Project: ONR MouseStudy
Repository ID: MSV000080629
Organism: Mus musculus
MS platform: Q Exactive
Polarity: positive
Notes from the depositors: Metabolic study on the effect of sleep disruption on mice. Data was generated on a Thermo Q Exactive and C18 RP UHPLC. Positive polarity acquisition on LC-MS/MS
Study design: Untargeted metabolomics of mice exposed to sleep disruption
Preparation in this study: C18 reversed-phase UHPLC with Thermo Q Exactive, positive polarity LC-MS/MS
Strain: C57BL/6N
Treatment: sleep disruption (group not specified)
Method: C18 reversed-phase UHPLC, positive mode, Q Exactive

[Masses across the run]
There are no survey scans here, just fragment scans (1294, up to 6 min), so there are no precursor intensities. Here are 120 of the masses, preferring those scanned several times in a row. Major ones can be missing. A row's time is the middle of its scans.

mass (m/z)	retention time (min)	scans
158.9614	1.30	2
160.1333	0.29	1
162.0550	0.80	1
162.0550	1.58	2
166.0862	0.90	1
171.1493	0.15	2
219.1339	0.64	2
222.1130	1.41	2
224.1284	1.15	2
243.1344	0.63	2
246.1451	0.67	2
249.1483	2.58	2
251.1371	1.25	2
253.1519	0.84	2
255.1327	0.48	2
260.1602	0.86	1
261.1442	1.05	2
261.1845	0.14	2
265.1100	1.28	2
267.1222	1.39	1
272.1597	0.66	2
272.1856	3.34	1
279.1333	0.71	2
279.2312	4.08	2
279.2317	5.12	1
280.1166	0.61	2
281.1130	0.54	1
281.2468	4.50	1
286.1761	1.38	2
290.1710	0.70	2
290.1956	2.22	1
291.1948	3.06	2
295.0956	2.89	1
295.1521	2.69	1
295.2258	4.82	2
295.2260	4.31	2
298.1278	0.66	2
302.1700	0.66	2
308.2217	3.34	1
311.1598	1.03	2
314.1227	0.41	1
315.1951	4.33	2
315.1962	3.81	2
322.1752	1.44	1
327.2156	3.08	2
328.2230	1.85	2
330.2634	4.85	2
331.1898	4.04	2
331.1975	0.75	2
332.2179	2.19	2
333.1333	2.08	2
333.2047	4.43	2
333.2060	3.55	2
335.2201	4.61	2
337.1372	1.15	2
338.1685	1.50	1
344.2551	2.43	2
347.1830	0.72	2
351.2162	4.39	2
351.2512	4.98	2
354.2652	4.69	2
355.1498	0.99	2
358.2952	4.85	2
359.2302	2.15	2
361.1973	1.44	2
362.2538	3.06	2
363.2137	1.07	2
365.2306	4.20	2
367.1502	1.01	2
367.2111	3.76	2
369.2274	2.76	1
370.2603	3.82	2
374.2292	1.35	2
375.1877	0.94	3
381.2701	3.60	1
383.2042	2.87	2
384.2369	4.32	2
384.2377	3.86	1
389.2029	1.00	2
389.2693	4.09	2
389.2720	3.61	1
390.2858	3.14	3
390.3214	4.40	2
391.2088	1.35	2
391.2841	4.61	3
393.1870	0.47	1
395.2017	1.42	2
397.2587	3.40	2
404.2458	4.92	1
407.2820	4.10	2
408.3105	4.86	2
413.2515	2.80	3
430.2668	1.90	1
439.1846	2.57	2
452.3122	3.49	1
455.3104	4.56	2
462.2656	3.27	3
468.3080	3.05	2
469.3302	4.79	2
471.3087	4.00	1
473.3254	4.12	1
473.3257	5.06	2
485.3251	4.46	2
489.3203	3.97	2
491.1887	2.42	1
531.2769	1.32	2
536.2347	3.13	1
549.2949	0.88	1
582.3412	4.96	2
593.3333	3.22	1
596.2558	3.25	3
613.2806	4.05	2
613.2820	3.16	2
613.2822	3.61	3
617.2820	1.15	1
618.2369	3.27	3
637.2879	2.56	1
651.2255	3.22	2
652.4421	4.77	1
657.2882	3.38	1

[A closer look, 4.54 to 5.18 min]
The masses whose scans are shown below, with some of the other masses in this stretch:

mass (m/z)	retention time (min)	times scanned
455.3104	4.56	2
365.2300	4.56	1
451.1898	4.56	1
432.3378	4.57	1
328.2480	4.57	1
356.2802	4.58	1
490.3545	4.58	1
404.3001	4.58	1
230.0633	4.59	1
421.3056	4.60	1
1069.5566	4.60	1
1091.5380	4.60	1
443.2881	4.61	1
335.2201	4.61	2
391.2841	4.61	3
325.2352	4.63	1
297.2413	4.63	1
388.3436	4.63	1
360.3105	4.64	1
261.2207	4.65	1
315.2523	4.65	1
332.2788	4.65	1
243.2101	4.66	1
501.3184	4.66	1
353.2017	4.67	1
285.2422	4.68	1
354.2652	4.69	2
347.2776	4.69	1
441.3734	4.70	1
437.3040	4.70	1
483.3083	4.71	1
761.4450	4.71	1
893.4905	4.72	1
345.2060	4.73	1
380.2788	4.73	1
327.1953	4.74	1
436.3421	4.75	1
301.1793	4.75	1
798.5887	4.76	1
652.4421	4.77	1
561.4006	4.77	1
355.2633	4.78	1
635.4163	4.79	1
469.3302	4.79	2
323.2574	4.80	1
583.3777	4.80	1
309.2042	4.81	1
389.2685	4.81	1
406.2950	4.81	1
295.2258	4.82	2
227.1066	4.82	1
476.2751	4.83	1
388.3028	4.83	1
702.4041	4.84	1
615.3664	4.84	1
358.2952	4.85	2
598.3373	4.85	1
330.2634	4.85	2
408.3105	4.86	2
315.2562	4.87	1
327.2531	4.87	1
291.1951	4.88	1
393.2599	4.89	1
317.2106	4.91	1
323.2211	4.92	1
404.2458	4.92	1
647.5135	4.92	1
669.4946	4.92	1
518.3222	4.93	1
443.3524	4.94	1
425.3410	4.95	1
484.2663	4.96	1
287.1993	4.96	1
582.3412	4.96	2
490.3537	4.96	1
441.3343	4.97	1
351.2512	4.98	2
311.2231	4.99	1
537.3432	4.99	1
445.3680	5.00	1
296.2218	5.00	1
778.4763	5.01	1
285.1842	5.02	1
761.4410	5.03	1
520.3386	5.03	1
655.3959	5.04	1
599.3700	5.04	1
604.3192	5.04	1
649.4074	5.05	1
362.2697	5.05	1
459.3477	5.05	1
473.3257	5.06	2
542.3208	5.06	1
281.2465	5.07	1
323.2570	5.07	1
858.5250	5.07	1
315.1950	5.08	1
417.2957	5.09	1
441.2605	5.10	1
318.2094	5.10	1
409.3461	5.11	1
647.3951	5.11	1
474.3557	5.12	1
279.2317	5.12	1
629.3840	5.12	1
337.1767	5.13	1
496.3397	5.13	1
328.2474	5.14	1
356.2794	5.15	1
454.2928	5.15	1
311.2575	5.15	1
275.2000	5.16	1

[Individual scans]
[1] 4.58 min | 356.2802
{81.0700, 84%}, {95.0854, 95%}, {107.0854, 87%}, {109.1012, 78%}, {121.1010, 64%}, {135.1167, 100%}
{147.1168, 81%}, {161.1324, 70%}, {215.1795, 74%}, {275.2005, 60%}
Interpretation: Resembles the [M+NH4]+ spectrum of Deoxycholic acid (CC(CCC(=O)O)C1CCC2C3CCC4CC(O)CCC4(C)C3CC(O)C12C, m/z 410.3265); the precursor differs by -C4H6. So [M+NH4]+ of C20H34O4. Treat the relationship as a lead only.
Peaks:
  275.2005: C18H27O2+
  161.1324: C12H17+
  147.1168: C11H15+
  135.1167: C10H15+
  109.1012: C8H13+
  107.0854: C8H11+
  95.0854: C7H11+
  81.0700: C6H9+

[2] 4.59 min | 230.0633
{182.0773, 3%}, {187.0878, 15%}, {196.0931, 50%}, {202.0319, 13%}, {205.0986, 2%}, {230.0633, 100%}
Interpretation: Composition C13H12NOS+; not identified further. This scan alone may not settle the call.

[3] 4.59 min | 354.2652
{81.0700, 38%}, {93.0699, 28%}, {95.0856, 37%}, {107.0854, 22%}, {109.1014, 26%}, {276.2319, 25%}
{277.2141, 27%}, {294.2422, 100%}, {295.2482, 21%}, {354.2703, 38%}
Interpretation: Likely formula C20H35NO4 ([M+H]+, ion C20H36NO4+).
Peaks:
  294.2422: C18H32NO2+ (C2H4O2 lost)
  276.2319: C18H30NO+ (C2H6O3 lost)
  109.1014: C8H13+
  107.0854: C8H11+
  95.0856: C7H11+
  93.0699: C7H9+
  81.0700: C6H9+

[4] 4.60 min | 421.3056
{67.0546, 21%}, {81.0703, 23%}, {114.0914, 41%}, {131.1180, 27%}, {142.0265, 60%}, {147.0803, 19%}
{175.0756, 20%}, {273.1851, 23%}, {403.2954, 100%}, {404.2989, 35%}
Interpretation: Tentative composition C24H41N2O4+.
Peaks:
  403.2954: C24H39N2O3+ (H2O lost)
  273.1851: C18H25O2+
  175.0756: C11H11O2+
  147.0803: C10H11O+
  142.0265: C6H6O4+•
  131.1180: C6H15N2O+
  114.0914: C6H12NO+
  81.0703: C6H9+
  67.0546: C5H7+

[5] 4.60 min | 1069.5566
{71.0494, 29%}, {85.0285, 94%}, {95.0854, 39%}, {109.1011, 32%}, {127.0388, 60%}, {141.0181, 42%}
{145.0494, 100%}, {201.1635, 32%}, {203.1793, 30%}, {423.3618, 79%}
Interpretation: [M+H]+ of C54H84O21: Soyasaponin bg, CC1=C(O)C(=O)CC(OC2CC(C)(C)CC3C4=CCC5C6(C)CCC(OC7OC(C(=O)O)C(O)C(O)C7OC7OC(CO)C(O)C(O)C7OC7OC(C)C(O)C(O)C7O)C(C)(CO)C6CCC5(C)C4(C)CCC23C)O1, or an isomer much like it.
Peaks:
  423.3618: C30H47O+
  203.1793: C15H23+
  201.1635: C15H21+
  145.0494: C6H9O4+
  141.0181: C6H5O4+
  127.0388: C6H7O3+
  109.1011: C8H13+
  95.0854: C7H11+
  85.0285: C4H5O2+
  71.0494: C4H7O+
Candidates, with the chance of each:
  Soyasaponin bg, CC1=C(O)C(=O)CC(OC2CC(C)(C)CC3C4=CCC5C6(C)CCC(OC7OC(C(=O)O)C(O)C(O)C7OC7OC(CO)C(O)C(O)C7OC7OC(C)C(O)C(O)C7O)C(C)(CO)C6CCC5(C)C4(C)CCC23C)O1 as [M+H]+ (21%)
  Primulic acid, CC1OC(OC2C(OC3CCC4(C)C(CCC5(C)C4CC=C4C6CC(C)(C)CCC6(CO)C(O)CC45C)C3(C)C)OC(C(=O)O)C(OC3OC(COC4OC(CO)C(O)C(O)C4O)C(O)C(O)C3O)C2O)C(O)C(O)C1O as [M+H-2H2O]+ (3%)
  something else (76%)

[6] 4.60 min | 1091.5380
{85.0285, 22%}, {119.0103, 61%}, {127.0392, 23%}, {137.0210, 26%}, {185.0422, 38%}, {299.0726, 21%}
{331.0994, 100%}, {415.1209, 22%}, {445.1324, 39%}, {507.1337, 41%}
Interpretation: Appears at about the same time as scan 5, and the two masses fit one molecule, C54H84O21, as [M+H]+ there and [M+Na]+ here. Likely Soyasaponin bg, CC1=C(O)C(=O)CC(OC2CC(C)(C)CC3C4=CCC5C6(C)CCC(OC7OC(C(=O)O)C(O)C(O)C7OC7OC(CO)C(O)C(O)C7OC7OC(C)C(O)C(O)C7O)C(C)(CO)C6CCC5(C)C4(C)CCC23C)O1 or a close isomer (C54H84O21, [M+Na]+).
Peaks:
  331.0994: C12H20NaO9+
  299.0726: C11H16NaO8+
  185.0422: C6H10NaO5+
  137.0210: C5H6NaO3+
  127.0392: C6H7O3+
  119.0103: C5H4NaO2+
  85.0285: C4H5O2+
Candidates for C54H84O21 [M+Na]+, with the chance of each:
  Soyasaponin bg, CC1=C(O)C(=O)CC(OC2CC(C)(C)CC3C4=CCC5C6(C)CCC(OC7OC(C(=O)O)C(O)C(O)C7OC7OC(CO)C(O)C(O)C7OC7OC(C)C(O)C(O)C7O)C(C)(CO)C6CCC5(C)C4(C)CCC23C)O1 (46%)
  something else (54%)

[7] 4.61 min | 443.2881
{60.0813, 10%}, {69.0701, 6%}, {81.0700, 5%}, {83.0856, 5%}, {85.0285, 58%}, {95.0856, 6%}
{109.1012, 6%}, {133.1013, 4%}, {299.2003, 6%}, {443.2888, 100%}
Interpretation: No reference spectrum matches. No formula scored well. Small ions: 109.1012 C8H13+, 95.0856 C7H11+, 85.0285 C4H5O2+, 83.0856 C6H11+, 81.0700 C6H9+, 69.0701 C5H9+, 60.0813 C3H10N+.

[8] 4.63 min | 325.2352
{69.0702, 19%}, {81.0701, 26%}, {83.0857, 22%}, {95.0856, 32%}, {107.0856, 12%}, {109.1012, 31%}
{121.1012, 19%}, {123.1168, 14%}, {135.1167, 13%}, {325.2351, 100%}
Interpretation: Tentative composition C17H34NaO4+.
Peaks:
  325.2351: C17H34NaO4+ precursor
  135.1167: C10H15+
  123.1168: C9H15+
  109.1012: C8H13+
  107.0856: C8H11+
  95.0856: C7H11+
  83.0857: C6H11+
  81.0701: C6H9+
  69.0702: C5H9+

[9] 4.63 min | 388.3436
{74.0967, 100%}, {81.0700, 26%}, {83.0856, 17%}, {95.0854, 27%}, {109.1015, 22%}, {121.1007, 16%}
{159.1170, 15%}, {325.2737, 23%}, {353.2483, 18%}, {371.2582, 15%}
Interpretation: Tentative composition C22H46NO4+.
Peaks:
  325.2737: C20H37O3+
  159.1170: C12H15+
  109.1015: C8H13+
  95.0854: C7H11+
  83.0856: C6H11+
  81.0700: C6H9+

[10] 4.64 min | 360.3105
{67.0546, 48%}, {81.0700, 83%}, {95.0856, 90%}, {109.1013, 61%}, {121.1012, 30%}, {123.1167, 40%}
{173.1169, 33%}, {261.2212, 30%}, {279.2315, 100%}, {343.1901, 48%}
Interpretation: Likely formula C20H38O4 ([M+NH4]+, ion C20H42NO4+).
Peaks:
  279.2315: C18H31O2+
  261.2212: C18H29O+
  173.1169: C9H17O3+
  123.1167: C9H15+
  109.1013: C8H13+
  95.0856: C7H11+
  81.0700: C6H9+
  67.0546: C5H7+

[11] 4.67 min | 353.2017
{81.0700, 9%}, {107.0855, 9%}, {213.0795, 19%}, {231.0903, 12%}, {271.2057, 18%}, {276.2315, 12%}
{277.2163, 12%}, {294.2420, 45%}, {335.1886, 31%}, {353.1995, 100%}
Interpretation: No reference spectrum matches. No formula scored well. Small ions: 107.0855 C8H11+, 81.0700 C6H9+.

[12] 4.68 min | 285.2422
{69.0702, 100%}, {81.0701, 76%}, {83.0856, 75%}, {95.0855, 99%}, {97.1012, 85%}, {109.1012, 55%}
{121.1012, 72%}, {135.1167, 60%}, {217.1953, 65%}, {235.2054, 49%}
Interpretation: Composition C17H33O3+; not identified further.
Peaks:
  235.2054: C16H27O+
  217.1953: C16H25+
  135.1167: C10H15+
  109.1012: C8H13+
  97.1012: C7H13+
  95.0855: C7H11+
  83.0856: C6H11+
  81.0701: C6H9+
  69.0702: C5H9+

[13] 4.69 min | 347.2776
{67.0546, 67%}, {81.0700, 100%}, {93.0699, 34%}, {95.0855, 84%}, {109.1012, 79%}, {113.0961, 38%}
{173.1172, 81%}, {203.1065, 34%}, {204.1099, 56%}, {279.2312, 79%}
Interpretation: Likely formula C19H38O5 ([M+H]+, ion C19H39O5+). Likely class: Fatty Acyls.
Peaks:
  279.2312: C18H31O2+
  173.1172: C9H17O3+
  113.0961: C7H13O+
  109.1012: C8H13+
  95.0855: C7H11+
  93.0699: C7H9+
  81.0700: C6H9+
  67.0546: C5H7+

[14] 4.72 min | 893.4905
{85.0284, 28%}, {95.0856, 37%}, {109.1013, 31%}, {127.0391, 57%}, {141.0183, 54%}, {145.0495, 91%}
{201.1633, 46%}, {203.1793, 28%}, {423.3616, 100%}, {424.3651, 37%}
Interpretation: Tentative composition C47H73O16+.
Peaks:
  423.3616: C30H47O+
  203.1793: C15H23+
  201.1633: C15H21+
  145.0495: C6H9O4+
  141.0183: C6H5O4+
  127.0391: C6H7O3+
  109.1013: C8H13+
  95.0856: C7H11+
  85.0284: C4H5O2+

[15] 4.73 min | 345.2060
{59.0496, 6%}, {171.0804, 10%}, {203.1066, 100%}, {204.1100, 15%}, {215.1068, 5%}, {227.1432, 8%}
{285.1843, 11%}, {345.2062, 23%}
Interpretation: Likely formula C21H28O4 ([M+H]+, ion C21H29O4+).
Peaks:
  345.2062: C21H29O4+ precursor
  285.1843: C19H25O2+ (C2H4O2 lost)
  227.1432: C16H19O+
  215.1068: C14H15O2+
  203.1066: C13H15O2+
  171.0804: C12H11O+
  59.0496: C3H7O+
Candidates for C21H28O4 [M+H]+, with the chance of each:
  Methyl 15-hydroxy-7-oxodehydroabietate, COC(=O)C1(C)CCCC2(C)c3ccc(C(C)(C)O)cc3C(=O)CC12 (38%)
  COC(=O)C1(C)CCCC2(C)c3cc(OC)c(C(C)=O)cc3CCC12 (27%)
  COC(=O)C1(C)CCCC2(C)c3cc(O)c(C(C)C)cc3C(=O)CC12 (5%)
  something else (30%)

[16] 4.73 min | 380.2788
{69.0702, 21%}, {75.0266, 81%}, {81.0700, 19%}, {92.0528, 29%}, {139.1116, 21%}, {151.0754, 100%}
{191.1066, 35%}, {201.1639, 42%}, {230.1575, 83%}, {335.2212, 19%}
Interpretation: Likely formula C22H34O4 ([M+NH4]+, ion C22H38NO4+).
Peaks:
  335.2212: C20H31O4+ (C2H7N lost)
  201.1639: C15H21+
  191.1066: C12H15O2+
  151.0754: C9H11O2+
  139.1116: C9H15O+
  81.0700: C6H9+
  69.0702: C5H9+

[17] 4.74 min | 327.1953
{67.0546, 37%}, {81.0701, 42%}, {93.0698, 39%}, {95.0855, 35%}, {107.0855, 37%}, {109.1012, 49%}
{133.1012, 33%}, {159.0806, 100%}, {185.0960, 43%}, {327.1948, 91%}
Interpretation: Tentative composition C21H27O3+.
Peaks:
  327.1948: C21H27O3+ precursor
  185.0960: C13H13O+
  159.0806: C11H11O+
  109.1012: C8H13+
  107.0855: C8H11+
  95.0855: C7H11+
  93.0698: C7H9+
  81.0701: C6H9+
  67.0546: C5H7+

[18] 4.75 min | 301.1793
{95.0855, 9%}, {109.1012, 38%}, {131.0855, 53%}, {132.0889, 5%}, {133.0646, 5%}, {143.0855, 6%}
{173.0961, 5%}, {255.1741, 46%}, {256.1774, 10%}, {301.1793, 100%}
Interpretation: Likely formula C19H24O3 ([M+H]+, ion C19H25O3+). Likely class: Prenol lipids.
Peaks:
  301.1793: C19H25O3+ precursor
  255.1741: C18H23O+ (CH2O2 lost)
  173.0961: C12H13O+
  143.0855: C11H11+
  133.0646: C9H9O+
  131.0855: C10H11+
  109.1012: C8H13+
  95.0855: C7H11+
Candidates for C19H24O3 [M+H]+, with the chance of each:
  Angustanoic acid G, CC(=O)c1ccc2c(c1)CCC1C(C)(C(=O)O)CCCC21C (49%)
  something else (51%)

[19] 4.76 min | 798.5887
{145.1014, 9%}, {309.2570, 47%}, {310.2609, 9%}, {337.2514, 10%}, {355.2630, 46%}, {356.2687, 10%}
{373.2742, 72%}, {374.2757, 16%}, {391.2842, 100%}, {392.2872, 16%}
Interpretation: [2M+NH4]+ of C24H38O4; a weak lead is 12-Ketolithocholic acid, CC(CCC(=O)O)C1CCC2C3CCC4CC(O)CCC4(C)C3CC(=O)C12C or something close to it. This ion alone may not settle the call.
Peaks:
  391.2842: C24H39O4+
  373.2742: C24H37O3+
  355.2630: C24H35O2+
  337.2514: C24H33O+
  309.2570: C23H33+
  145.1014: C11H13+

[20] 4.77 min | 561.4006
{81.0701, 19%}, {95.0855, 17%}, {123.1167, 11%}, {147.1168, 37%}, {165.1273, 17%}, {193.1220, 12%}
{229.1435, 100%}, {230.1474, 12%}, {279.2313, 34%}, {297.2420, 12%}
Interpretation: Likely formula C30H56O9 ([M+H]+, ion C30H57O9+).
Peaks:
  297.2420: C18H33O3+
  279.2313: C18H31O2+
  229.1435: C12H21O4+
  193.1220: C12H17O2+
  165.1273: C11H17O+
  147.1168: C11H15+
  123.1167: C9H15+
  95.0855: C7H11+
  81.0701: C6H9+

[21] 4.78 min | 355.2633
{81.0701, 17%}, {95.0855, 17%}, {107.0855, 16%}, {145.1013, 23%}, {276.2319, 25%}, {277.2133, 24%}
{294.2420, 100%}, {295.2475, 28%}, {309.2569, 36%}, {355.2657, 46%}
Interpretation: Comes out with scan 19, and together they fit one molecule, C24H38O4, as [2M+NH4]+ there and [M+H-2H2O]+ here. That would make the ion C24H35O2+.
Peaks:
  355.2657: C24H35O2+ precursor
  309.2569: C23H33+ (CH2O2 lost)
  145.1013: C11H13+
  107.0855: C8H11+
  95.0855: C7H11+
  81.0701: C6H9+

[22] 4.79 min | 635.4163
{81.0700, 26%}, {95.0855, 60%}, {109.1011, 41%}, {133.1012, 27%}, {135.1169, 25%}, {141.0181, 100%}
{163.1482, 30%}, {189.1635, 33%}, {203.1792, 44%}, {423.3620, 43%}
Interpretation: Likely formula C36H58O9 ([M+H]+, ion C36H59O9+).
Peaks:
  423.3620: C30H47O+
  203.1792: C15H23+
  189.1635: C14H21+
  163.1482: C12H19+
  141.0181: C6H5O4+
  135.1169: C10H15+
  109.1011: C8H13+
  95.0855: C7H11+
  81.0700: C6H9+
Candidates for C36H58O9 [M+H]+, with the chance of each:
  soyasapogenol B 3-O-beta-glucuronide, CC1(C)CC(O)C2(C)CCC3(C)C(=CCC4C5(C)CCC(OC6OC(C(=O)O)C(O)C(O)C6O)C(C)(CO)C5CCC43C)C2C1 (17%)
  something else (83%)

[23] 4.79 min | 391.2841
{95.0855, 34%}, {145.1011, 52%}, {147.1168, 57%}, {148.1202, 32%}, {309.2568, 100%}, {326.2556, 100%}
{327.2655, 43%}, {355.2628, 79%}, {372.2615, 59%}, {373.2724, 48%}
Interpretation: [M+H]+ of C24H38O4; a weak lead is 12-Ketolithocholic acid, CC(CCC(=O)O)C1CCC2C3CCC4CC(O)CCC4(C)C3CC(=O)C12C or something close to it.
Peaks:
  373.2724: C24H37O3+ (H2O lost)
  355.2628: C24H35O2+ (2 H2O lost)
  309.2568: C23H33+
  147.1168: C11H15+
  145.1011: C11H13+
  95.0855: C7H11+
Candidates for C24H38O4 [M+H]+, with the chance of each:
  12-Ketolithocholic acid, CC(CCC(=O)O)C1CCC2C3CCC4CC(O)CCC4(C)C3CC(=O)C12C (27%)
  3beta,7alpha-Dihydroxychol-4-en-24-oic Acid, CC(CCC(=O)O)C1CCC2C3C(O)CC4=CC(O)CCC4(C)C3CCC12C (7%)
  3beta-Hydroxy-11-oxo-5beta-cholan-24-oic Acid, CC(CCC(=O)O)C1CCC2C3CCC4CC(O)CCC4(C)C3C(=O)CC12C (5%)
  7beta-Hydroxy-12-oxo-5beta-cholan-24-oic Acid, CC(CCC(=O)O)C1CCC2C3C(O)CC4CCCCC4(C)C3CC(=O)C12C (4%)
  something else (57%)

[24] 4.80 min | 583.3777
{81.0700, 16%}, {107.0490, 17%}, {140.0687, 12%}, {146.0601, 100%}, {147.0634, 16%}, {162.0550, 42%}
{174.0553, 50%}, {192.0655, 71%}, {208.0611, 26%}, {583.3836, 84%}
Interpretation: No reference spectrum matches. No formula scored well. Small ions: 81.0700 C6H9+.

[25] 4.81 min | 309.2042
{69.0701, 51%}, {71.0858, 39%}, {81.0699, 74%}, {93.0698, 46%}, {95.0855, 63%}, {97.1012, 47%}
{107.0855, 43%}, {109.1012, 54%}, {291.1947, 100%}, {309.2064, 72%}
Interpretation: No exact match. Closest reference: FA 18:3;O ([M+H]+ 295.2268), shifted by +13.9793 (+O -H2). Ion C18H29O4+, neutral C18H28O4. Suggests CH2 oxidized to a carbonyl. The scaffold is a hypothesis.
Peaks:
  309.2064: C18H29O4+ precursor
  291.1947: C18H27O3+ (H2O lost)
  109.1012: C8H13+
  107.0855: C8H11+
  97.1012: C7H13+
  95.0855: C7H11+
  93.0698: C7H9+
  81.0699: C6H9+
  71.0858: C5H11+
  69.0701: C5H9+

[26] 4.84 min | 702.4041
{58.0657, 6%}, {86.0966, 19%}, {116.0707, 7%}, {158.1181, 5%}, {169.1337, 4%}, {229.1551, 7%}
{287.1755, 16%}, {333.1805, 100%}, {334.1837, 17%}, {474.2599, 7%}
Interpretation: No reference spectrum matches. No formula scored well. Small ions: 116.0707 C5H10NO2+, 86.0966 C5H12N+, 58.0657 C3H8N+.

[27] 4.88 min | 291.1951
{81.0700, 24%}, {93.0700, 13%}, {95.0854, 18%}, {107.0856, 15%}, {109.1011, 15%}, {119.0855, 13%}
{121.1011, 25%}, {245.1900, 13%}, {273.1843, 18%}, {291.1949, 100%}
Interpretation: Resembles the [M+H]+ spectrum of FA 18:4 (m/z 277.2162); the precursor differs by +O -H2. That gives C18H26O3 ([M+H]+). Likely change: CH2 oxidized to a carbonyl. The link is tentative.
Peaks:
  291.1949: C18H27O3+ precursor
  273.1843: C18H25O2+ (H2O lost)
  119.0855: C9H11+
  109.1011: C8H13+
  107.0856: C8H11+
  95.0854: C7H11+
  93.0700: C7H9+
  81.0700: C6H9+

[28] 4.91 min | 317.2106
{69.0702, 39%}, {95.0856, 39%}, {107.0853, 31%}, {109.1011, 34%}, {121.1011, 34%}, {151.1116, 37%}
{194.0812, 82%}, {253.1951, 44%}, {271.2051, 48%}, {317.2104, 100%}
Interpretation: Likely formula C20H28O3 ([M+H]+, ion C20H29O3+).
Peaks:
  317.2104: C20H29O3+ precursor
  271.2051: C19H27O+ (CH2O2 lost)
  253.1951: C19H25+ (CH2O2 + H2O lost)
  151.1116: C10H15O+
  109.1011: C8H13+
  107.0853: C8H11+
  95.0856: C7H11+
  69.0702: C5H9+
Candidates for C20H28O3 [M+H]+, with the chance of each:
  C=CC1(C)CC2CCC3C(C)(C(=O)O)CCCC3(C)C2=CC1=O (25%)
  C=C1CC23CC1CCC2C1(C)CCCC2(C)C(=O)OC(C21)C3O (4%)
  CC12CC34CCC5C6(C)CCCC5(COC6=O)C3C(CC1C4)O2 (4%)
  C=C1CC23CCC1CC2C1(C)CCCC2(C)C(=O)OC(C21)C3O (3%)
  something else (64%)

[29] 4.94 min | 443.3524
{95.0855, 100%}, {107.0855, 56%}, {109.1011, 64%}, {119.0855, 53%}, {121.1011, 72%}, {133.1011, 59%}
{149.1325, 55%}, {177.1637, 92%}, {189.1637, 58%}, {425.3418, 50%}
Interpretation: Likely formula C29H46O3 ([M+H]+, ion C29H47O3+).
Peaks:
  425.3418: C29H45O2+ (H2O lost)
  189.1637: C14H21+
  177.1637: C13H21+
  149.1325: C11H17+
  119.0855: C9H11+
  109.1011: C8H13+
  107.0855: C8H11+
  95.0855: C7H11+

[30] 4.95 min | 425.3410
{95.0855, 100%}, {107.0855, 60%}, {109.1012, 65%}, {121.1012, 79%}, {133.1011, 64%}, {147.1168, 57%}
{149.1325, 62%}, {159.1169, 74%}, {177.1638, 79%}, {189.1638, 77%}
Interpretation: Appears at about the same time as scan 29, and the two masses fit one molecule, C29H46O3, as [M+H]+ there and [M+H-H2O]+ here. That would make the ion C29H45O2+.
Peaks:
  189.1638: C14H21+
  177.1638: C13H21+
  159.1169: C12H15+
  149.1325: C11H17+
  147.1168: C11H15+
  109.1012: C8H13+
  107.0855: C8H11+
  95.0855: C7H11+

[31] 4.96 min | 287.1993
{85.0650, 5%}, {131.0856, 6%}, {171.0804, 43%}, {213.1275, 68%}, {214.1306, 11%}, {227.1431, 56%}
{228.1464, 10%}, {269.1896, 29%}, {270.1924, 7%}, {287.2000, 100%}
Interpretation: Composition C19H27O2+; not identified further. May be an in-source fragment.
Peaks:
  287.2000: C19H27O2+ precursor
  269.1896: C19H25O+ (H2O lost)
  227.1431: C16H19O+ (C3H8O lost)
  213.1275: C15H17O+ (C4H10O lost)
  171.0804: C12H11O+
  131.0856: C10H11+
  85.0650: C5H9O+

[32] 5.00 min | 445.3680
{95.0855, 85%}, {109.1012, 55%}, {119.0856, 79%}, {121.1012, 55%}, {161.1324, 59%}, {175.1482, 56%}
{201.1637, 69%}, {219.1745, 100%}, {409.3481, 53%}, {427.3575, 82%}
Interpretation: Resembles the [M+H]+ spectrum of Allobetulin (CC1(C)CCC23CCC4(C)C(CCC5C6(C)CCC(O)C(C)(C)C6CCC54C)C2C1OC3, m/z 443.3884); the precursor differs by +O -CH2. That gives C29H48O3 ([M+H]+). The formula is firmer than the structure.
Peaks:
  427.3575: C29H47O2+ (H2O lost)
  409.3481: C29H45O+ (2 H2O lost)
  219.1745: C15H23O+
  201.1637: C15H21+
  175.1482: C13H19+
  161.1324: C12H17+
  119.0856: C9H11+
  109.1012: C8H13+
  95.0855: C7H11+

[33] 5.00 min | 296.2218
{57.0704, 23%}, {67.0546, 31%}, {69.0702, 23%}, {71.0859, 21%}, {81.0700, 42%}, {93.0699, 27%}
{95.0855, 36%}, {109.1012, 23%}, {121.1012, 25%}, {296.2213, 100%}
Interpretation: Tentative composition C17H30NO3+.
Peaks:
  296.2213: C17H30NO3+ precursor
  109.1012: C8H13+
  95.0855: C7H11+
  93.0699: C7H9+
  81.0700: C6H9+
  71.0859: C5H11+
  69.0702: C5H9+
  67.0546: C5H7+
  57.0704: C4H9+

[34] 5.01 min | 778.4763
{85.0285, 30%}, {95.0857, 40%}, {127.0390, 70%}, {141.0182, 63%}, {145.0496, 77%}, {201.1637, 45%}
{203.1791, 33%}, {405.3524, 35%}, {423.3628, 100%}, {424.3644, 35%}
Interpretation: Tentative composition C42H68NO12+.
Peaks:
  423.3628: C30H47O+
  405.3524: C30H45+
  203.1791: C15H23+
  201.1637: C15H21+
  145.0496: C6H9O4+
  141.0182: C6H5O4+
  127.0390: C6H7O3+
  95.0857: C7H11+
  85.0285: C4H5O2+

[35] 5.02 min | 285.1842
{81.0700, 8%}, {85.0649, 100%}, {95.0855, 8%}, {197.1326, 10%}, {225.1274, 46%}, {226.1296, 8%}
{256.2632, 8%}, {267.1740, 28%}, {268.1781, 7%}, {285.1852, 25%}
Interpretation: Composition C19H25O2+; not identified further.
Peaks:
  285.1852: C19H25O2+ precursor
  267.1740: C19H23O+ (H2O lost)
  225.1274: C16H17O+ (C3H8O lost)
  197.1326: C15H17+ (C4H8O2 lost)
  95.0855: C7H11+
  85.0649: C5H9O+
  81.0700: C6H9+

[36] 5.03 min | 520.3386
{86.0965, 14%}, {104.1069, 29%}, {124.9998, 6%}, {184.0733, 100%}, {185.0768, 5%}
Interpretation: Level 3: LPC 18:2 | C26H50NO7P | [M+H]+.
Peaks:
  184.0733: C5H15NO4P+
  124.9998: C2H6O4P+
  104.1069: C5H14NO+
  86.0965: C5H12N+

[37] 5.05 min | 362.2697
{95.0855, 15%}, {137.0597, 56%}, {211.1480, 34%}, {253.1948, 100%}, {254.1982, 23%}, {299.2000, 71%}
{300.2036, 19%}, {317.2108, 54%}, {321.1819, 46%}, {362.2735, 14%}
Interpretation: Likely formula C22H32O3 ([M+NH4]+, ion C22H36NO3+). Likely class: Prenol lipids.
Peaks:
  317.2108: C20H29O3+ (C2H7N lost)
  299.2000: C20H27O2+
  253.1948: C19H25+
  137.0597: C8H9O2+
  95.0855: C7H11+
Candidates for C22H32O3 [M+NH4]+, with the chance of each:
  7beta-ethoxycallitirisic acid, CCOC1CC2C(C)(C(=O)O)CCCC2(C)c2ccc(C(C)C)cc21 (23%)
  CCOC(=O)C1(C)CCCC2(C)c3ccc(C(C)C)cc3C(O)CC12 (7%)
  something else (70%)

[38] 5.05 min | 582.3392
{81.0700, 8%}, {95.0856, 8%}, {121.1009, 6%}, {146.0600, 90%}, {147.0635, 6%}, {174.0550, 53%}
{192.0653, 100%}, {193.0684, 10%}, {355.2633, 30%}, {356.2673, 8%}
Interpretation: Likely formula C34H47NO7 ([M+H]+, ion C34H48NO7+). Likely class: Steroids and steroid derivatives. This scan alone may not settle the call.
Peaks:
  355.2633: C24H35O2+
  192.0653: C10H10NO3+
  174.0550: C10H8NO2+
  146.0600: C9H8NO+
  95.0856: C7H11+
  81.0700: C6H9+
Candidates for C34H47NO7 [M+H]+, with the chance of each:
  CC(CCC(=O)O)C1CCC2C3C(O)CC4CC(OC(=O)CC5C(=O)Nc6ccccc65)CCC4(C)C3CC(O)C12C (in silico) (13%)
  something else (87%)

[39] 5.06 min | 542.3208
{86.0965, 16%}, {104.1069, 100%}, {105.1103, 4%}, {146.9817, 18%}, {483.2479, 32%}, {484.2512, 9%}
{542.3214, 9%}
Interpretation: Comes out with scan 36, and together they fit one molecule, C26H50NO7P, as [M+H]+ there and [M+Na]+ here. The ion is then C26H50NNaO7P+.
Peaks:
  542.3214: C26H50NNaO7P+ precursor
  483.2479: C23H41NaO7P+ (C3H9N lost)
  146.9817: C2H5NaO4P+
  104.1069: C5H14NO+
  86.0965: C5H12N+

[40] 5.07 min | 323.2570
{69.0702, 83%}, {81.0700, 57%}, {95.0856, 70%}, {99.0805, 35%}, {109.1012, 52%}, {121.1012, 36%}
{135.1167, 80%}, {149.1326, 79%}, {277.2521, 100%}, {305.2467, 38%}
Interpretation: Likely formula C20H34O3 ([M+H]+, ion C20H35O3+).
Peaks:
  305.2467: C20H33O2+ (H2O lost)
  277.2521: C19H33O+ (CH2O2 lost)
  149.1326: C11H17+
  135.1167: C10H15+
  109.1012: C8H13+
  99.0805: C6H11O+
  95.0856: C7H11+
  81.0700: C6H9+
  69.0702: C5H9+
Candidates for C20H34O3 [M+H]+, with the chance of each:
  Imbricatolic Acid, C=C1CCC2C(C)(C(=O)O)CCCC2(C)C1CCC(C)CCO (13%)
  something else (87%)

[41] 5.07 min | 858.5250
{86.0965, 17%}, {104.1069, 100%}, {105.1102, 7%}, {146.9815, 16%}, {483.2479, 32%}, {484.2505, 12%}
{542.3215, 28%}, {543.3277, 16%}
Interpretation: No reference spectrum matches. No formula scored well. Small ions: 104.1069 C5H14NO+, 86.0965 C5H12N+.

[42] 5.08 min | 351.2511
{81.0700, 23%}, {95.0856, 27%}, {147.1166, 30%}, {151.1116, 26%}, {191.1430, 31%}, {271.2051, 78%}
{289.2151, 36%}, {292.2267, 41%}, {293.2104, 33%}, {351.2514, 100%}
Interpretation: Tentative composition C21H35O4+. This scan alone may not settle the call.
Peaks:
  351.2514: C21H35O4+ precursor
  293.2104: C18H29O3+ (C3H6O lost)
  289.2151: C19H29O2+ (C2H6O2 lost)
  271.2051: C19H27O+
  191.1430: C13H19O+
  151.1116: C10H15O+
  147.1166: C11H15+
  95.0856: C7H11+
  81.0700: C6H9+
Candidates for C21H34O4 [M+H]+, with the chance of each:
  10-Gingerol, CCCCCCCCCC(O)CC(=O)CCc1ccc(O)c(OC)c1 (14%)
  something else (86%)

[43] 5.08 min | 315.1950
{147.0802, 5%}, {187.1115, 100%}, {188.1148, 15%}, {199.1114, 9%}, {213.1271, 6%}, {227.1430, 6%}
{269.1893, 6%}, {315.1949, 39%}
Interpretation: C20H26O3, seen as [M+H]+. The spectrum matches 1,4a-dimethyl-9-oxo-7-propan-2-yl-3,4,10,10a-tetrahydro-2H-phenanthrene-1-carboxylic acid, CC(C)c1ccc2c(c1)C(=O)CC1C(C)(C(=O)O)CCCC21C (MSI level 2).
Peaks:
  315.1949: C20H27O3+ precursor
  269.1893: C19H25O+ (CH2O2 lost)
  227.1430: C16H19O+ (C4H8O2 lost)
  213.1271: C15H17O+
  199.1114: C14H15O+
  187.1115: C13H15O+
  147.0802: C10H11O+

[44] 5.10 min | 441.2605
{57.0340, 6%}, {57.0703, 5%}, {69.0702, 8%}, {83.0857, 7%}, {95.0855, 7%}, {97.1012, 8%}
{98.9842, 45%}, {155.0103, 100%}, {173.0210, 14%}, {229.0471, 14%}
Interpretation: A weak lead: LPG O-14:1, C20H41O8P, [M+H]+.
Peaks:
  229.0471: C6H14O7P+
  173.0210: C3H10O6P+
  155.0103: C3H8O5P+
  98.9842: H4O4P+
  97.1012: C7H13+
  95.0855: C7H11+
  83.0857: C6H11+
  69.0702: C5H9+
  57.0703: C4H9+
  57.0340: C3H5O+

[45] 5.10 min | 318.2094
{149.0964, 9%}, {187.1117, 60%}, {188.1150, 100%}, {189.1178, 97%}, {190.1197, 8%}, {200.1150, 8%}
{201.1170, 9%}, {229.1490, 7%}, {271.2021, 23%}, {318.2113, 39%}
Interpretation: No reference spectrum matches. No formula scored well.

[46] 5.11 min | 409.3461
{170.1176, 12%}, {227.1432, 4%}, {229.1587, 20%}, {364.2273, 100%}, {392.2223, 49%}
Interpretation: Tentative composition C29H45O+. This scan alone may not settle the call. Much of the strong signal is not assigned to this ion.

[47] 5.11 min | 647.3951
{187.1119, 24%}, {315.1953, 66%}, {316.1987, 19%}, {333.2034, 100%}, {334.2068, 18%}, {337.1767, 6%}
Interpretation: Tentative composition C40H55O7+. This ion alone may not settle the call.

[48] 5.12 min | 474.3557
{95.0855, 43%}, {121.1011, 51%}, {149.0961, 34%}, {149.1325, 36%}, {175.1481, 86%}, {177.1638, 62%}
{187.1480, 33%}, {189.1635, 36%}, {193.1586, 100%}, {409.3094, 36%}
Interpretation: Likely formula C29H44O4 ([M+NH4]+, ion C29H48NO4+).
Peaks:
  409.3094: C28H41O2+
  193.1586: C13H21O+
  189.1635: C14H21+
  187.1480: C14H19+
  177.1638: C13H21+
  175.1481: C13H19+
  149.1325: C11H17+
  149.0961: C10H13O+
  95.0855: C7H11+

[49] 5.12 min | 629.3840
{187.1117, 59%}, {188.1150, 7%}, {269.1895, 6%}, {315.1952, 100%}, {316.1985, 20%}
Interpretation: Elutes with scan 43, and the two masses fit one molecule, C20H26O3, as [M+H]+ there and [2M+H]+ here. So this ion is probably C40H53O6+.
Peaks:
  315.1952: C20H27O3+
  269.1895: C19H25O+
  187.1117: C13H15O+

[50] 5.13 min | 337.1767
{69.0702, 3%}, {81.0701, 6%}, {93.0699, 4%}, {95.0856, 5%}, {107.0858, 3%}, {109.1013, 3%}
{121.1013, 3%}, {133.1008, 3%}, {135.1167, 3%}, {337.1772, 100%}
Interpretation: Comes out with scan 43, and the two masses fit one molecule, C20H26O3, as [M+H]+ there and [M+Na]+ here. That would make the ion C20H26NaO3+.
Peaks:
  337.1772: C20H26NaO3+ precursor
  135.1167: C10H15+
  109.1013: C8H13+
  107.0858: C8H11+
  95.0856: C7H11+
  93.0699: C7H9+
  81.0701: C6H9+
  69.0702: C5H9+
Candidates for C20H26O3 [M+Na]+, with the chance of each:
  4-Oxoretinoic acid, CC(C=CC1=C(C)C(=O)CCC1(C)C)=CC=CC(C)=CC(=O)O (28%)
  CC(C)C1=C2C3CC=C(C=O)CC(=O)C3(C)CCC2(C=O)CC1 (4%)
  Momilactone A, C=CC1(C)CCC2C(=CC3OC(=O)C4(C)C(=O)CCC2(C)C34)C1 (4%)
  DACP analog of retinoic acid, CC(=O)C1=C(C=CC(C)=CC=CC(C)=CC(=O)O)C(C)(C)CC1 (3%)
  something else (61%)

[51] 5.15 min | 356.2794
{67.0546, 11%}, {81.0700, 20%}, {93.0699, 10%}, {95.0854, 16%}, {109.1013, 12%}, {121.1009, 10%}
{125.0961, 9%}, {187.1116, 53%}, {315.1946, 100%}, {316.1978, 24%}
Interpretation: Composition C20H38NO4+; not identified further. This scan alone may not settle the call.

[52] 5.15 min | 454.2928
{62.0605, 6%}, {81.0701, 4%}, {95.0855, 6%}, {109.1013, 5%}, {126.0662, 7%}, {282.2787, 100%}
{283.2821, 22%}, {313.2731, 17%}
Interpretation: Level 3: C21H44NO7P | [M+H]+ | LPE 16:0 or isomer.
Peaks:
  313.2731: C19H37O3+
  282.2787: C18H36NO+
  109.1013: C8H13+
  95.0855: C7H11+
  81.0701: C6H9+
  62.0605: C2H8NO+

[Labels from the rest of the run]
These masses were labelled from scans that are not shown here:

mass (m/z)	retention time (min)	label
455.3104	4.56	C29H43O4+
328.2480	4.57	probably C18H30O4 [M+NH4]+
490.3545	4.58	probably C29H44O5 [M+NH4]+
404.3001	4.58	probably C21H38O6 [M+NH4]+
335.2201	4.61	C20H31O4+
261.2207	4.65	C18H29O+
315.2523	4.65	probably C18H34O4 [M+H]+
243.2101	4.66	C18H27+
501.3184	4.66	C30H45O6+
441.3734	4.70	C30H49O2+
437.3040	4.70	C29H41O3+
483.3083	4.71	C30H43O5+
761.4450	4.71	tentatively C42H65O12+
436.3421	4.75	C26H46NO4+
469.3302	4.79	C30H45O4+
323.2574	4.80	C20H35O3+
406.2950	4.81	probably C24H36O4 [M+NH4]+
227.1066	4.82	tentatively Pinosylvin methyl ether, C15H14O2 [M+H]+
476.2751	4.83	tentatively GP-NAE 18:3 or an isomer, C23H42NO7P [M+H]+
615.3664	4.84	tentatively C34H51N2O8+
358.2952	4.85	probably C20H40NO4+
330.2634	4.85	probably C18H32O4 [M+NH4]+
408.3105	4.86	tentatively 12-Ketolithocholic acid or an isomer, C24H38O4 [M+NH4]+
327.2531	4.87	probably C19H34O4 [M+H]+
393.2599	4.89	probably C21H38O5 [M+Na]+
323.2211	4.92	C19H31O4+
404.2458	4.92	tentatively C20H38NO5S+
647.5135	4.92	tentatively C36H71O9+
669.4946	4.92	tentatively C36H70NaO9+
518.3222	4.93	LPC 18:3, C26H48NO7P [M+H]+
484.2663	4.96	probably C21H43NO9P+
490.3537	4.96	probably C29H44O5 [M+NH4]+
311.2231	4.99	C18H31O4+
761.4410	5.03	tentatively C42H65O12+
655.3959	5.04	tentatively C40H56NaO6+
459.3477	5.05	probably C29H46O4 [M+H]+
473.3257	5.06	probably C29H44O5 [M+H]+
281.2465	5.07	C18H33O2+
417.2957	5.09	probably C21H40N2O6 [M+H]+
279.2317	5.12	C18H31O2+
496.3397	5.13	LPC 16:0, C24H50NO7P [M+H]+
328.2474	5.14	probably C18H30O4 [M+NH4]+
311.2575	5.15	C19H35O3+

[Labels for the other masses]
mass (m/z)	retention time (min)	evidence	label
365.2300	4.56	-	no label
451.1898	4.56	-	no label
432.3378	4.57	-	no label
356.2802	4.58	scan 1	probably C20H34O4 [M+NH4]+
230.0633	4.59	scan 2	probably C13H12NOS+
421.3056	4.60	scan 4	tentatively C24H41N2O4+
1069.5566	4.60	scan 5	Soyasaponin bg or an isomer, C54H84O21 [M+H]+
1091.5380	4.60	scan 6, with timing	probably [M+Na]+ of the molecule that gives 1069.5566 (Soyasaponin bg or an isomer)
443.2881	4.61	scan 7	no label
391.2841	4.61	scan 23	tentatively 12-Ketolithocholic acid or an isomer, C24H38O4 [M+H]+
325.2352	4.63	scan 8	tentatively C17H34NaO4+
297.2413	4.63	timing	probably [M+H-H2O]+ of the molecule that gives 315.2523 (C18H34O4)
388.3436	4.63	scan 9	tentatively C22H46NO4+
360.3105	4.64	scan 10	probably C20H38O4 [M+NH4]+
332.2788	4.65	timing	probably [M+NH4]+ of the molecule that gives 315.2523 (C18H34O4)
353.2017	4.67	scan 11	no label
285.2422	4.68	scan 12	C17H33O3+
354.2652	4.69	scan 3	probably C20H35NO4 [M+H]+
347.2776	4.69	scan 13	probably C19H38O5 [M+H]+
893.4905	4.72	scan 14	tentatively C47H73O16+
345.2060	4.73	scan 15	probably C21H28O4 [M+H]+
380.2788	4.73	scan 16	probably C22H34O4 [M+NH4]+
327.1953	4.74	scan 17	tentatively C21H27O3+
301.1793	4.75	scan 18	probably C19H24O3 [M+H]+
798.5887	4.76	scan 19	tentatively 12-Ketolithocholic acid or an isomer, C24H38O4 [2M+NH4]+
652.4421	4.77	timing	probably [M+NH4]+ of the molecule that gives 635.4163 (C36H58O9)
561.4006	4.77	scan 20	probably C30H56O9 [M+H]+
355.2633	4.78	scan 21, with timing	probably [M+H-2H2O]+ of the molecule that gives 798.5887 (tentatively 12-Ketolithocholic acid or an isomer)
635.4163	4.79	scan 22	probably C36H58O9 [M+H]+
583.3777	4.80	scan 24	no label
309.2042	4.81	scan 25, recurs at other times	probably C18H28O4 [M+H]+ (perhaps background, or a peak's tail)
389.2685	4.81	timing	probably [M+H]+ of the molecule that gives 406.2950 (C24H36O4)
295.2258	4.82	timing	probably [M+H-H2O]+ of the molecule that gives 330.2634 (C18H32O4)
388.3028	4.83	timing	probably [M+NH4]+ of the molecule that gives 393.2599 (C21H38O5)
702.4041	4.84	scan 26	no label
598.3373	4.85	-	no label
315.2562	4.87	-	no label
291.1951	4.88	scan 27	probably C18H26O3 [M+H]+
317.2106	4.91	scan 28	probably C20H28O3 [M+H]+
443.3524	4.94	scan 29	probably C29H46O3 [M+H]+
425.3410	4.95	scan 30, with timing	probably [M+H-H2O]+ of the molecule that gives 443.3524 (C29H46O3)
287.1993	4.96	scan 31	C19H27O2+
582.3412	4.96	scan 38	probably C34H47NO7 [M+H]+
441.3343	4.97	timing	probably [M+H-H2O]+ of the molecule that gives 459.3477 (C29H46O4)
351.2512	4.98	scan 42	tentatively C21H35O4+
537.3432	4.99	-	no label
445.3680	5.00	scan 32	probably C29H48O3 [M+H]+
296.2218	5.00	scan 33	tentatively C17H30NO3+
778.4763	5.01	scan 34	tentatively C42H68NO12+
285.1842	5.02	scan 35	C19H25O2+
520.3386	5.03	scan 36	LPC 18:2, C26H50NO7P [M+H]+
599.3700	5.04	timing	probably [M+NH4]+ of the molecule that gives 582.3412 (C34H47NO7)
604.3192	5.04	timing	probably [M+Na]+ of the molecule that gives 582.3412 (C34H47NO7)
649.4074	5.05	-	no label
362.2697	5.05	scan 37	probably C22H32O3 [M+NH4]+
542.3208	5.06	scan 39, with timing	probably [M+Na]+ of the molecule that gives 520.3386 (LPC 18:2)
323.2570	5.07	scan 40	probably C20H34O3 [M+H]+
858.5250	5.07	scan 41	no label
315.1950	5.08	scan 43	putatively 1,4a-dimethyl-9-oxo-7-propan-2-yl-3,4,10,10a-tetrahydro-2H-phenanthrene-1-carboxylic acid, C20H26O3 [M+H]+
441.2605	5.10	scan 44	tentatively LPG O-14:1, C20H41O8P [M+H]+
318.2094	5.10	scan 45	no label
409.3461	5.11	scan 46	tentatively C29H45O+ (the spectrum may be mixed)
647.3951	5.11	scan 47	tentatively C40H55O7+
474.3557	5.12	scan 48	probably C29H44O4 [M+NH4]+
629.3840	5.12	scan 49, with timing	probably [2M+H]+ of the molecule that gives 315.1950 (C20H26O3)
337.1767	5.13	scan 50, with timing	probably [M+Na]+ of the molecule that gives 315.1950 (C20H26O3)
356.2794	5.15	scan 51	probably C20H38NO4+
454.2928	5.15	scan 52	tentatively LPE 16:0 or an isomer, C21H44NO7P [M+H]+
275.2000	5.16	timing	probably [M+H-2H2O]+ of the molecule that gives 328.2474 (C18H30O4)

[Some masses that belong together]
- At 4.60 min, 2 masses probably come from one molecule, Soyasaponin bg or an isomer (C54H84O21): 1069.5566 [M+H]+ and 1091.5380 [M+Na]+.
- At 4.65 min, 3 masses probably come from one molecule, C18H34O4: 315.2523 [M+H]+, 332.2788 [M+NH4]+ and 297.2413 [M+H-H2O]+.
- At 4.76 min, 2 masses probably come from one molecule, tentatively 12-Ketolithocholic acid or an isomer (C24H38O4): 798.5887 [2M+NH4]+ and 355.2633 [M+H-2H2O]+.
- At 4.79 min, 2 masses probably come from one molecule, C36H58O9: 635.4163 [M+H]+ and 652.4421 [M+NH4]+.
- At 4.81 min, 2 masses probably come from one molecule, C24H36O4: 406.2950 [M+NH4]+ and 389.2685 [M+H]+.
- At 4.85 min, 2 masses probably come from one molecule, C18H32O4: 330.2634 [M+NH4]+ and 295.2258 [M+H-H2O]+.
- At 4.89 min, 2 masses probably come from one molecule, C21H38O5: 393.2599 [M+Na]+ and 388.3028 [M+NH4]+.
- At 4.94 min, 2 masses probably come from one molecule, C29H46O3: 443.3524 [M+H]+ and 425.3410 [M+H-H2O]+.
- At 4.96 min, 3 masses probably come from one molecule, C34H47NO7: 582.3412 [M+H]+, 604.3192 [M+Na]+ and 599.3700 [M+NH4]+.
- At 5.03 min, 2 masses probably come from one molecule, LPC 18:2 (C26H50NO7P): 520.3386 [M+H]+ and 542.3208 [M+Na]+.
- At 5.05 min, 2 masses probably come from one molecule, C29H46O4: 459.3477 [M+H]+ and 441.3343 [M+H-H2O]+.
- At 5.08 min, 3 masses probably come from one molecule, putatively 1,4a-dimethyl-9-oxo-7-propan-2-yl-3,4,10,10a-tetrahydro-2H-phenanthrene-1-carboxylic acid (C20H26O3): 315.1950 [M+H]+, 337.1767 [M+Na]+ and 629.3840 [2M+H]+.
- At 5.14 min, 2 masses probably come from one molecule, C18H30O4: 328.2474 [M+NH4]+ and 275.2000 [M+H-2H2O]+.